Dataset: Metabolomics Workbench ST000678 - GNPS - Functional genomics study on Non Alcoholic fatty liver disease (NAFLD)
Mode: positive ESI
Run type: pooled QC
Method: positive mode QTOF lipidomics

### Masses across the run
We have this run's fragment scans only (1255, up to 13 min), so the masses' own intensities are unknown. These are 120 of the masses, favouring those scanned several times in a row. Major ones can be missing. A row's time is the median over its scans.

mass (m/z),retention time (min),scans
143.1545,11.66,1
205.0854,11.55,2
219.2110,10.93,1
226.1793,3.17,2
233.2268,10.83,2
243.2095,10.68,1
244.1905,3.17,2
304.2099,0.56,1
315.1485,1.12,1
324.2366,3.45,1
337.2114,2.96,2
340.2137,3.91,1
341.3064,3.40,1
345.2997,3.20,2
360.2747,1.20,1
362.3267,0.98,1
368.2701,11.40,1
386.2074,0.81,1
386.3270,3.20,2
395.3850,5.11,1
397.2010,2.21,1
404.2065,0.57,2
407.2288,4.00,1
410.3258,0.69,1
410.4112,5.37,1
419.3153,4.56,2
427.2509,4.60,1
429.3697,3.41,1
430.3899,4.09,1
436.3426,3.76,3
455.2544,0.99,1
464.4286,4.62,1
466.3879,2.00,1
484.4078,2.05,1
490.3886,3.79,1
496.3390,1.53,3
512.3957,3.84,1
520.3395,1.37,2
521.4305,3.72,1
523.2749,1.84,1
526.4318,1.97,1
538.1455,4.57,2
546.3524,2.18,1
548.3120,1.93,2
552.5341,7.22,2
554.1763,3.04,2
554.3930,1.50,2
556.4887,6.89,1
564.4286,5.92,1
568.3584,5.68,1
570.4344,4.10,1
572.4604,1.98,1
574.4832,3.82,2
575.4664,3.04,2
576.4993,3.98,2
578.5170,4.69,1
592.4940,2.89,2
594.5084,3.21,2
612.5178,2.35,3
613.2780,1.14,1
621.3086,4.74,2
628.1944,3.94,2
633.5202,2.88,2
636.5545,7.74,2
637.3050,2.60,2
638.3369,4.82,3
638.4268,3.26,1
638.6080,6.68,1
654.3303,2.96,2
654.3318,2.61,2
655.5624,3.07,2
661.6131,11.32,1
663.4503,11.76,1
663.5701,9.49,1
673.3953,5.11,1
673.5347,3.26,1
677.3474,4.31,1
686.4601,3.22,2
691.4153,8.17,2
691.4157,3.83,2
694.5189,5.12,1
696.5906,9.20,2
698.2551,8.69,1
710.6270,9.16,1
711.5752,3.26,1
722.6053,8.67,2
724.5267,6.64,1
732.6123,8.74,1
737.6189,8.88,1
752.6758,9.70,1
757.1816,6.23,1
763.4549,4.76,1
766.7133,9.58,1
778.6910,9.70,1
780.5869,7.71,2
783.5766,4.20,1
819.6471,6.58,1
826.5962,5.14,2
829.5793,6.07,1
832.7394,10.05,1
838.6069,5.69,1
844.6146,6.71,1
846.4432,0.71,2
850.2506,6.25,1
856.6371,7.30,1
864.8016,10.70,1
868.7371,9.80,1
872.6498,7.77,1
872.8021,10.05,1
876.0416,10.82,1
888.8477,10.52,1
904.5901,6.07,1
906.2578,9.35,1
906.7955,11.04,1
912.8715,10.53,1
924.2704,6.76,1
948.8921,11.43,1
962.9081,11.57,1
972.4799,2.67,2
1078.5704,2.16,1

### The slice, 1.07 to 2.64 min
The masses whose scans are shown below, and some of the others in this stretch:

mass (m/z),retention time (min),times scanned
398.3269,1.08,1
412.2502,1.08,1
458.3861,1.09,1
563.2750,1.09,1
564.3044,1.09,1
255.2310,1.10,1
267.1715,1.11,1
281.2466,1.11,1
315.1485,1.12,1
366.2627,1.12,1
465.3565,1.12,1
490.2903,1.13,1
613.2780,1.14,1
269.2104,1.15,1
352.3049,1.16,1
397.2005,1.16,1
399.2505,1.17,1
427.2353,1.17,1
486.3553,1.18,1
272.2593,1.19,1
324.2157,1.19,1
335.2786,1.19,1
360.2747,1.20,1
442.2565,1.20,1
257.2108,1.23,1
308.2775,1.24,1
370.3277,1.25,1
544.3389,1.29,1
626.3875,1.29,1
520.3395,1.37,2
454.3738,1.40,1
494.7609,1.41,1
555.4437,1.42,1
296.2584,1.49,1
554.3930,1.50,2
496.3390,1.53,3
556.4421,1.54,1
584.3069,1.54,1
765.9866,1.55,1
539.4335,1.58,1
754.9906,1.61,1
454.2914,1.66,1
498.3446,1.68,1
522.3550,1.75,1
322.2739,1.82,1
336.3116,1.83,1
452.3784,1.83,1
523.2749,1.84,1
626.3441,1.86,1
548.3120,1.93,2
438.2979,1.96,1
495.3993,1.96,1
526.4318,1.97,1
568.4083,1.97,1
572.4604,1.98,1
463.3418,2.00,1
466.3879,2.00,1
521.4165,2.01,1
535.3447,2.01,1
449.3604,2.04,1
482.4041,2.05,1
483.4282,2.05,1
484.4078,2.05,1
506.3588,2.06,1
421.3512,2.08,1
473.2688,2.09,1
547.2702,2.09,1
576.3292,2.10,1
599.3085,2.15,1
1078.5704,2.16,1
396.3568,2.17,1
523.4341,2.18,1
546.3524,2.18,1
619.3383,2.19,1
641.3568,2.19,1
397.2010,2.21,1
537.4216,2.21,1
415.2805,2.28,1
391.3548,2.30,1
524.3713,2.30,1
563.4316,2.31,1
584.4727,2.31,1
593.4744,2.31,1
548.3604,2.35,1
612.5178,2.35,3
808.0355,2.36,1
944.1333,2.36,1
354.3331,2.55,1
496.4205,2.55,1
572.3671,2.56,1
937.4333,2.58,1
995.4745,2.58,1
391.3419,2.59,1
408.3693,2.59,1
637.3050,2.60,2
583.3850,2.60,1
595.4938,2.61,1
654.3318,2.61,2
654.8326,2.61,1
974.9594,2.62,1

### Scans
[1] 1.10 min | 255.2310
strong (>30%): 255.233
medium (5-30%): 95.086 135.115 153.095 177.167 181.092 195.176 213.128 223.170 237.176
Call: Best ion formula, uncertain: C16H31O2+.

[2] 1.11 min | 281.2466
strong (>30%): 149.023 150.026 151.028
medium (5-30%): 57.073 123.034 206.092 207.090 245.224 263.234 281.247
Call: Best ion formula, uncertain: C18H33O2+. This ion alone may not settle the call. Much of the strong signal is not assigned to this ion.

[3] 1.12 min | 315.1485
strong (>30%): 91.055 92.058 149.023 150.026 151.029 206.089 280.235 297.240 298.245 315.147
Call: By mass alone: 91.055 C7H7+. No confident formula. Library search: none.

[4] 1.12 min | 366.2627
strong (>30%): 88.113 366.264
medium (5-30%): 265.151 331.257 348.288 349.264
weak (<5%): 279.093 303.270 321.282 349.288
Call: Best ion formula, uncertain: C19H37NNaO4+. This ion alone may not settle the call. Confidence 0.70.
Annotated peaks:
  366.264: C19H37NNaO4+ (precursor)
  88.113: C5H14N+

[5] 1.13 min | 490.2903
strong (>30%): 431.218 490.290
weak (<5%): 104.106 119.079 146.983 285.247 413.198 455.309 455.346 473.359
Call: A weak lead: LPC 14:0, C22H46NO7P, [M+Na]+. This ion alone may not settle the call. Confidence 0.59.
Annotated peaks:
  490.290: C22H46NNaO7P+ (precursor)
  431.218: C19H37NaO7P+ (loss of C3H9N)
  146.983: C4H4O4P+
  104.106: C5H14NO+

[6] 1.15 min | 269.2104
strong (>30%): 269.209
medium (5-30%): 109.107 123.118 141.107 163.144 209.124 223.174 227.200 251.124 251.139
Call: Mass differences fit C2H2O to 227.200. By mass alone: 123.118 C9H15+. No confident formula. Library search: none.

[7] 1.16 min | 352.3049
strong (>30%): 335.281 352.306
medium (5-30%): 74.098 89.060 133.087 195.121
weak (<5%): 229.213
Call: Best ion formula, uncertain: C18H42NO5+. This spectrum alone may not be enough to confirm it. Confidence 0.57.
Annotated peaks:
  352.306: C18H42NO5+ (precursor)
  335.281: C18H39O5+ (loss of NH3)
Ranked candidates for C18H38O5 [M+NH4]+:
  2-[2-[2-(2-decoxyethoxy)ethoxy]ethoxy]ethanol, CCCCCCCCCCOCCOCCOCCOCCO, p=17%
  2-[2-[2-(2-decan-2-yloxyethoxy)ethoxy]ethoxy]ethanol, CCCCCCCCC(C)OCCOCCOCCOCCO, p=10%
  none of these, p=73%

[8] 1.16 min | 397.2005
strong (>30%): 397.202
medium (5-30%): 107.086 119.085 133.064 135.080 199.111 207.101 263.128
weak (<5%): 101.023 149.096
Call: Best ion formula, uncertain: C24H29O5+. Confidence 0.58.
Annotated peaks:
  397.202: C24H29O5+ (precursor)
  263.128: C15H19O4+ (loss of C9H10O)
  207.101: C12H15O3+ (loss of C12H14O2)
  199.111: C14H15O+ (loss of C10H14O4)
  149.096: C10H13O+
  135.080: C9H11O+
  133.064: C9H9O+
  119.085: C9H11+
  107.086: C8H11+
  101.023: C4H5O3+
Ranked candidates for C24H30O6 [M+H-H2O]+:
  Dimethyldibenzylidene sorbitol, Cc1ccc(C2OC3COC(c4ccc(C)c(C)c4)OC3C(C(O)CO)O2)cc1C, p=10%
  Cc1cc(C)cc(C2OC3COC(c4cc(C)cc(C)c4)OC3C(C(O)CO)O2)c1, p=3%
  none of these, p=87%

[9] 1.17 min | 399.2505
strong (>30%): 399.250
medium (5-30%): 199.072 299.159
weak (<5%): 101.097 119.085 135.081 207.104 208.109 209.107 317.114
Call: Ion formula C18H40O7P+; adduct and structure open. This scan alone may not settle the call.

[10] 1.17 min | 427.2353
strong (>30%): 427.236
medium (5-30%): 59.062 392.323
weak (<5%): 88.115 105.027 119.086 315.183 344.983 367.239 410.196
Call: By mass alone: 119.086 C9H11+. No confident formula. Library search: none.

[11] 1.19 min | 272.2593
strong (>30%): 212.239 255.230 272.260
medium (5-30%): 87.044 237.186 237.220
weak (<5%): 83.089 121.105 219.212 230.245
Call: Ion formula C16H34NO2+; adduct and structure open. This scan alone may not settle the call. Confidence 0.93.
Annotated peaks:
  272.260: C16H34NO2+ (precursor)
  255.230: C16H31O2+ (loss of NH3)
  237.220: C16H29O+ (loss of H2O + NH3)
  219.212: C16H27+ (loss of 2 H2O + NH3)
  87.044: C4H7O2+ (loss of C12H27N)

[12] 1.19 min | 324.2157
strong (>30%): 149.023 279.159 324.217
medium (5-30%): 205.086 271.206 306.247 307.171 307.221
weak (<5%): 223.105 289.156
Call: Best ion formula, uncertain: C18H30NO4+. This scan alone may not settle the call. Confidence 0.87.
Annotated peaks:
  324.217: C18H30NO4+ (precursor)
  279.159: C16H23O4+ (loss of C2H7N)
  149.023: C8H5O3+

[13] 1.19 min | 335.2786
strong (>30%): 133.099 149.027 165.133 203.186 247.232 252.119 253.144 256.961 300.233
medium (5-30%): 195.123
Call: Best ion formula, uncertain: C18H39O5+. This scan alone may not settle the call.

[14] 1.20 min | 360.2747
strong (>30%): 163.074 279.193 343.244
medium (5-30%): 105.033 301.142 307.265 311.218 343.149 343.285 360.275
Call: Best ion formula, uncertain: C19H38NO5+. Much of the strong signal is not assigned to this ion.

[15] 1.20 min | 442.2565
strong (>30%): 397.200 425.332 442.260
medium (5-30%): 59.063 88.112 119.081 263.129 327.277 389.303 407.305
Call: Mass differences fit C2H7N to 397.200. By mass alone: 119.081 C4H11N2O2+, 88.112 C5H14N+. No confident formula. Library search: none.

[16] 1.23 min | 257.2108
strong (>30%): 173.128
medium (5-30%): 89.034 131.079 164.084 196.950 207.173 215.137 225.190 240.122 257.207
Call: No confident formula. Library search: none.

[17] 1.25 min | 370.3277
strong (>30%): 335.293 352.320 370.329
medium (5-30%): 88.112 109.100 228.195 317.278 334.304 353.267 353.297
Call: By mass alone: 109.100 C8H13+, 88.112 C5H14N+. No confident formula. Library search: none.

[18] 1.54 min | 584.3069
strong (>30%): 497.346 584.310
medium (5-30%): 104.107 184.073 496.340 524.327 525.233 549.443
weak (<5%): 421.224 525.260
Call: Mass differences fit C3H9N to 525.233. By mass alone: 104.107 C5H14NO+. No confident formula. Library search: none.

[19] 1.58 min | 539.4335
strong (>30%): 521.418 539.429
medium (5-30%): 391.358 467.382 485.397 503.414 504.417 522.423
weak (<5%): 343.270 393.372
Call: C32H59O6+; most likely C32H58O6 as [M+H]+. No structure assigned. Confidence 0.71.
Annotated peaks:
  539.429: C32H59O6+ (precursor)
  521.418: C32H57O5+ (loss of H2O)
  504.417: C32H56O4+•
  485.397: C32H53O3+ (loss of 3 H2O)
  391.358: C26H47O2+ (loss of C6H12O4)
Ranked candidates for C32H58O6 [M+H]+:
  13,20-dioxodotriacontanedioic acid, O=C(O)CCCCCCCCCCCC(=O)CCCCCCC(=O)CCCCCCCCCCCC(=O)O, p=11%
  none of these, p=89%

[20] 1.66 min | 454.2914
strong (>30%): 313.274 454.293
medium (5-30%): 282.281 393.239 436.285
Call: [M+H]+ of LPE 16:0, C21H44NO7P (rule-based lipid annotation).
Annotated peaks:
  454.293: C21H45NO7P+ (precursor)
  436.285: C21H43NO6P+ (loss of H2O)
  393.239: C19H38O6P+ (loss of C2H7NO)
  313.274: C19H37O3+ (loss of C2H8NO4P)
  282.281: C18H36NO+ (loss of C3H9O6P)

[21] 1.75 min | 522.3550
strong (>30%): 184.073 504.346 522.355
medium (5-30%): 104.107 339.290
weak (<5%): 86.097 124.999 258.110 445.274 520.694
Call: Lipid: LPC 18:1 (C26H52NO7P, [M+H]+).
Annotated peaks:
  522.355: C26H53NO7P+ (precursor)
  504.346: C26H51NO6P+ (loss of H2O)
  339.290: C21H39O3+ (loss of C5H14NO4P)
  258.110: C8H21NO6P+
  184.073: C5H15NO4P+
  124.999: C2H6O4P+
  104.107: C5H14NO+
  86.097: C5H12N+

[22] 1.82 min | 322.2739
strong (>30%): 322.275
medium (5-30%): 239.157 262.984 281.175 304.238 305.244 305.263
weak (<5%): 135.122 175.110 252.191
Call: Ion formula C20H36NO2+; adduct and structure open.

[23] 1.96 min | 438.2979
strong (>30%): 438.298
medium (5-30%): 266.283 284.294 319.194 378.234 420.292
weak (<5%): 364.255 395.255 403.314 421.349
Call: Tentative formulas, best first: C28H40NO3+ 0.17. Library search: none.

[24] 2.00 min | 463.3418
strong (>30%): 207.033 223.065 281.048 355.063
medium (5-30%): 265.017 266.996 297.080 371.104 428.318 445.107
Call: C28H47O5+; most likely C28H46O5 as [M+H]+. No structure assigned. Much of the strong signal is not assigned to this ion.

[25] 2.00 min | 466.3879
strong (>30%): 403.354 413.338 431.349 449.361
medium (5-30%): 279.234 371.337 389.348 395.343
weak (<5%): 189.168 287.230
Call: Mass differences fit NH3 to 449.361, H2O + NH3 to 431.349. No confident formula. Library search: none.

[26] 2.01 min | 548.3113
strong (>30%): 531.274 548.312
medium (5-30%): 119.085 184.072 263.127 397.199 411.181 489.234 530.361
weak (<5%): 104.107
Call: By mass alone: 119.085 C9H11+, 104.107 C5H14NO+. Tentative formulas, best first: C32H42N3O5+ 0.16. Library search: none.

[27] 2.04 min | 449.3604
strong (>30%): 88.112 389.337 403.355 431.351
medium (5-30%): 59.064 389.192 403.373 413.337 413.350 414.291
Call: Mass differences fit H2O to 431.351, CH2O2 to 403.355. By mass alone: 88.112 C5H14N+. No confident formula. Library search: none.

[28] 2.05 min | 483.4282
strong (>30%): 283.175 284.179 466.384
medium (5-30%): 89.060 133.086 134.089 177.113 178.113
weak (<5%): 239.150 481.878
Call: By mass alone: 133.086 C6H13O3+, 89.060 C4H9O2+. No confident formula. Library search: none.

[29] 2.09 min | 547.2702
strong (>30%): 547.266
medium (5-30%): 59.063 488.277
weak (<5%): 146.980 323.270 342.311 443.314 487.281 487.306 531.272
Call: Best ion formula, uncertain: C25H45N2O7P2+. This ion alone may not settle the call.

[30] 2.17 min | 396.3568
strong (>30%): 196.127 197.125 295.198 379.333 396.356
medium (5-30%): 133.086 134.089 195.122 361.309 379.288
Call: By mass alone: 133.086 C6H13O3+. No confident formula. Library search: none.

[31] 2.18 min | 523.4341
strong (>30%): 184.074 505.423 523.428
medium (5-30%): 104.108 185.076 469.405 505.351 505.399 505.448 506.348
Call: Mass differences fit H2O to 505.423. By mass alone: 104.108 C5H14NO+. No confident formula. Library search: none.

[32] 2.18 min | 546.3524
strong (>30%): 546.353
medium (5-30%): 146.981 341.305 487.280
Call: Probably LPC 18:0, C26H54NO7P, as [M+Na]+. Confidence 0.74.
Annotated peaks:
  546.353: C26H54NNaO7P+ (precursor)
  487.280: C23H45NaO7P+ (loss of C3H9N)
  341.305: C21H41O3+
  146.981: C2H5NaO4P+

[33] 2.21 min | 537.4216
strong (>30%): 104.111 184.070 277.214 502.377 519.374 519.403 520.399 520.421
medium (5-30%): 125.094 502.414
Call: No confident formula. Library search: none.

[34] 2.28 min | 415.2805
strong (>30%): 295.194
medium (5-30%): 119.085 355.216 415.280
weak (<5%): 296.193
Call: By mass alone: 119.085 C9H11+. Tentative formulas, best first: C21H39N2O6+ 0.08. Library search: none.

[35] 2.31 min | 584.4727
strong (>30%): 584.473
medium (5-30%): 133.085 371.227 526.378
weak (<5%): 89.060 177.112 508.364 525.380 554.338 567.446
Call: Tentatively CCCCCCCCCCCCCCOCCOCCOCCOCCOCCOCCOCCOCCO or a related isomer (C30H62O9, [M+NH4]+). Confidence 0.51. Likely class: Organooxygen compounds.
Annotated peaks:
  584.473: C30H66NO9+ (precursor)
  567.446: C30H63O9+ (loss of NH3)
  371.227: C16H35O9+
  177.112: C8H17O4+
  133.085: C6H13O3+
  89.060: C4H9O2+
Ranked candidates for C30H62O9 [M+NH4]+:
  CCCCCCCCCCCCCCOCCOCCOCCOCCOCCOCCOCCOCCO, p=39%
  CCCCCCCCCCCCC(C)OCCOCCOCCOCCOCCOCCOCCOCCO (in silico), p=5%
  none of these, p=56%

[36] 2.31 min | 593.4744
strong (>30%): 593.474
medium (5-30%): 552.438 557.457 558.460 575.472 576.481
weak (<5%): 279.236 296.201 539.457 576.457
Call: Best ion formula, uncertain: C36H65O6+. This spectrum alone may not be enough to confirm it.

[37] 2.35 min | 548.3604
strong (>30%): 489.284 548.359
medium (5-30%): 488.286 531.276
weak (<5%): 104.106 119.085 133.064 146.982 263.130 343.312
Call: By mass alone: 119.085 C9H11+, 104.106 C5H14NO+. No confident formula. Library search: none.

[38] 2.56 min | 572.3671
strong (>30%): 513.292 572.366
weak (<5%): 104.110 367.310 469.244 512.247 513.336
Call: Probably LPC 20:1, C28H56NO7P, as [M+Na]+. This ion alone may not settle the call. Confidence 0.80.
Annotated peaks:
  572.366: C28H56NNaO7P+ (precursor)
  513.336: C28H50O6P+
  513.292: C25H47NaO7P+ (loss of C3H9N)

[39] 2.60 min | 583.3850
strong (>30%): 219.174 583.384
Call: Best ion formula, uncertain: C33H51N4O5+. Confidence 0.57.
Annotated peaks:
  583.384: C33H51N4O5+ (precursor)
  219.174: C15H23O+
Ranked candidates for C33H47N3O5 [M+NH4]+:
  CC(C)(C)c1cc(Cn2c(=O)[nH]c(=O)n(Cc3cc(C(C)(C)C)c(O)c(C(C)(C)C)c3)c2=O)cc(C(C)(C)C)c1O, p=46%
  none of these, p=54%

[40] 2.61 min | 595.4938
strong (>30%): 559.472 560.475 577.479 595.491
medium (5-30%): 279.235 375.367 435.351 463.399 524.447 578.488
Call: Best ion formula, uncertain: C36H67O6+. This spectrum alone may not be enough to confirm it. Confidence 0.64.
Annotated peaks:
  595.491: C36H67O6+ (precursor)
  578.488: C36H66O5+•
  577.479: C36H65O5+ (loss of H2O)
  559.472: C36H63O4+ (loss of 2 H2O)
  463.399: C26H55O6+ (loss of C10H12)

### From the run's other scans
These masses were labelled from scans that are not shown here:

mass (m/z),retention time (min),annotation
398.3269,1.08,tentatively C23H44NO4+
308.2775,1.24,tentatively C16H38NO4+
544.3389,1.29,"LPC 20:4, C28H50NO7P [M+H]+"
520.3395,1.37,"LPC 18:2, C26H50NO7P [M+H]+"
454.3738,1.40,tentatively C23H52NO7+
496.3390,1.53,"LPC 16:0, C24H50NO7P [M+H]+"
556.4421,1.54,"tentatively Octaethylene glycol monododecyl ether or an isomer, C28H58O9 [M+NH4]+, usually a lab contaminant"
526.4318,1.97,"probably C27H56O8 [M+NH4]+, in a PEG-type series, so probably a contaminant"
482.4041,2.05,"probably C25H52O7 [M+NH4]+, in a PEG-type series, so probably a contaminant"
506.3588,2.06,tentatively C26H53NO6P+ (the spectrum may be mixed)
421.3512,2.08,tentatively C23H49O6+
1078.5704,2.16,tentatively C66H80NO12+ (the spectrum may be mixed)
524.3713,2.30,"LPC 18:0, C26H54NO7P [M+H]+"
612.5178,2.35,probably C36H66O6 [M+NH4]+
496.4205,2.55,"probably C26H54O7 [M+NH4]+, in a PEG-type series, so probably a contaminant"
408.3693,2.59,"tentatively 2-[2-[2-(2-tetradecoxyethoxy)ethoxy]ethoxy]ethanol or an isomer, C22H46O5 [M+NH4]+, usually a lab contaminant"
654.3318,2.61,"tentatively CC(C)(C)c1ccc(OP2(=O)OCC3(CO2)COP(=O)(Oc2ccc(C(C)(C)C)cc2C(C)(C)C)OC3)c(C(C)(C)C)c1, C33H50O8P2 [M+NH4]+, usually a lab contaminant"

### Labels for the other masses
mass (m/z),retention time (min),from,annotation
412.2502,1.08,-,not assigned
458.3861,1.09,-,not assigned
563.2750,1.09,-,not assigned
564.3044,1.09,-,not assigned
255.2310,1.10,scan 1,tentatively C16H31O2+
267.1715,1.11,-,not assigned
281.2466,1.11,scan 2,tentatively C18H33O2+ (the spectrum may be mixed)
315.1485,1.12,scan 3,not assigned
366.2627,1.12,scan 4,tentatively C19H37NNaO4+
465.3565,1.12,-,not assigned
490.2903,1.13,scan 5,"tentatively LPC 14:0, C22H46NO7P [M+Na]+"
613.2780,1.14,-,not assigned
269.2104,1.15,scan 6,not assigned
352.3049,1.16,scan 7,tentatively C18H42NO5+
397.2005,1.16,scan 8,tentatively C24H29O5+
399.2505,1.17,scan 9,probably C18H40O7P+
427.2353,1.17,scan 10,not assigned
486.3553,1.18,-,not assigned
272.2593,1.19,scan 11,probably C16H34NO2+
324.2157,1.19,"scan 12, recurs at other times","tentatively C18H30NO4+ (perhaps background, or a peak's tail)"
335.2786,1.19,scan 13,tentatively C18H39O5+
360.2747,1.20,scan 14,tentatively C19H38NO5+ (the spectrum may be mixed)
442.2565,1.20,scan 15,not assigned
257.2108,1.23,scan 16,not assigned
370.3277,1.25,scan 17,not assigned
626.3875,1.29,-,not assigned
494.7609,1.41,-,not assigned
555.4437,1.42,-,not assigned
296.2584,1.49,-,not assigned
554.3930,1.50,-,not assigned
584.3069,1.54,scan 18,not assigned
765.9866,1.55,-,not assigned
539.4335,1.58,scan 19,probably C32H58O6 [M+H]+
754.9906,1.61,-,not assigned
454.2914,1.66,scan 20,"LPE 16:0, C21H44NO7P [M+H]+"
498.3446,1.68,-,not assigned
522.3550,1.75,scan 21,"LPC 18:1, C26H52NO7P [M+H]+"
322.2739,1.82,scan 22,probably C20H36NO2+
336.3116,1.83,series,"probably a PEG-type polymer or detergent, in a series with steps of C2H4O"
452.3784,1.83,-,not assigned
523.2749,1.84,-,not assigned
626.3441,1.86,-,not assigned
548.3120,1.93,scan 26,not assigned
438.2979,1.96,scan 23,not assigned
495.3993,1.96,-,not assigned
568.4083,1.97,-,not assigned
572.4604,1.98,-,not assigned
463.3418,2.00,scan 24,probably C28H46O5 [M+H]+ (the spectrum may be mixed)
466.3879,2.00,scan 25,not assigned
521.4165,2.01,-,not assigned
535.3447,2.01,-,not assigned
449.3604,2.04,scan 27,not assigned
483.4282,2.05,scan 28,not assigned
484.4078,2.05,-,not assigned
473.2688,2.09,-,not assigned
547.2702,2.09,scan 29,tentatively C25H45N2O7P2+
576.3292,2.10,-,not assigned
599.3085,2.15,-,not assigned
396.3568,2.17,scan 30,not assigned
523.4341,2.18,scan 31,not assigned
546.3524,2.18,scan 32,"likely LPC 18:0, C26H54NO7P [M+Na]+"
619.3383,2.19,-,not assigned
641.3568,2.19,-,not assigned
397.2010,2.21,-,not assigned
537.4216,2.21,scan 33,not assigned
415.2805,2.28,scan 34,not assigned
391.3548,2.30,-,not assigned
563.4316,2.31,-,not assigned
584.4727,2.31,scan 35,"tentatively CCCCCCCCCCCCCCOCCOCCOCCOCCOCCOCCOCCOCCO or an isomer, C30H62O9 [M+NH4]+, usually a lab contaminant"
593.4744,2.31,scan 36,tentatively C36H65O6+
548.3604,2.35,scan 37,not assigned
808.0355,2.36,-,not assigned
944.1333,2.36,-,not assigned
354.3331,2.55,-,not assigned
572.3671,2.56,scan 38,"likely LPC 20:1, C28H56NO7P [M+Na]+"
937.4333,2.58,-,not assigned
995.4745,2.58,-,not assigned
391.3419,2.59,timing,"probably [M+H]+ of the molecule that gives 408.3693 (C22H46O5), usually a lab contaminant"
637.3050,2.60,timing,"probably [M+H]+ of the molecule that gives 654.3318 (C33H50O8P2), usually a lab contaminant"
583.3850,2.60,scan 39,tentatively C33H51N4O5+
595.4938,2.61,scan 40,tentatively C36H67O6+
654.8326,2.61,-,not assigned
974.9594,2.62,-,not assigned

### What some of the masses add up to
- At 2.59 min, 2 masses probably come from one molecule, tentatively 2-[2-[2-(2-tetradecoxyethoxy)ethoxy]ethoxy]ethanol or an isomer (C22H46O5), usually a lab contaminant: 408.3693 [M+NH4]+ and 391.3419 [M+H]+.
- At 2.61 min, 2 masses probably come from one molecule, tentatively CC(C)(C)c1ccc(OP2(=O)OCC3(CO2)COP(=O)(Oc2ccc(C(C)(C)C)cc2C(C)(C)C)OC3)c(C(C)(C)C)c1 (C33H50O8P2), usually a lab contaminant: 654.3318 [M+NH4]+ and 637.3050 [M+H]+.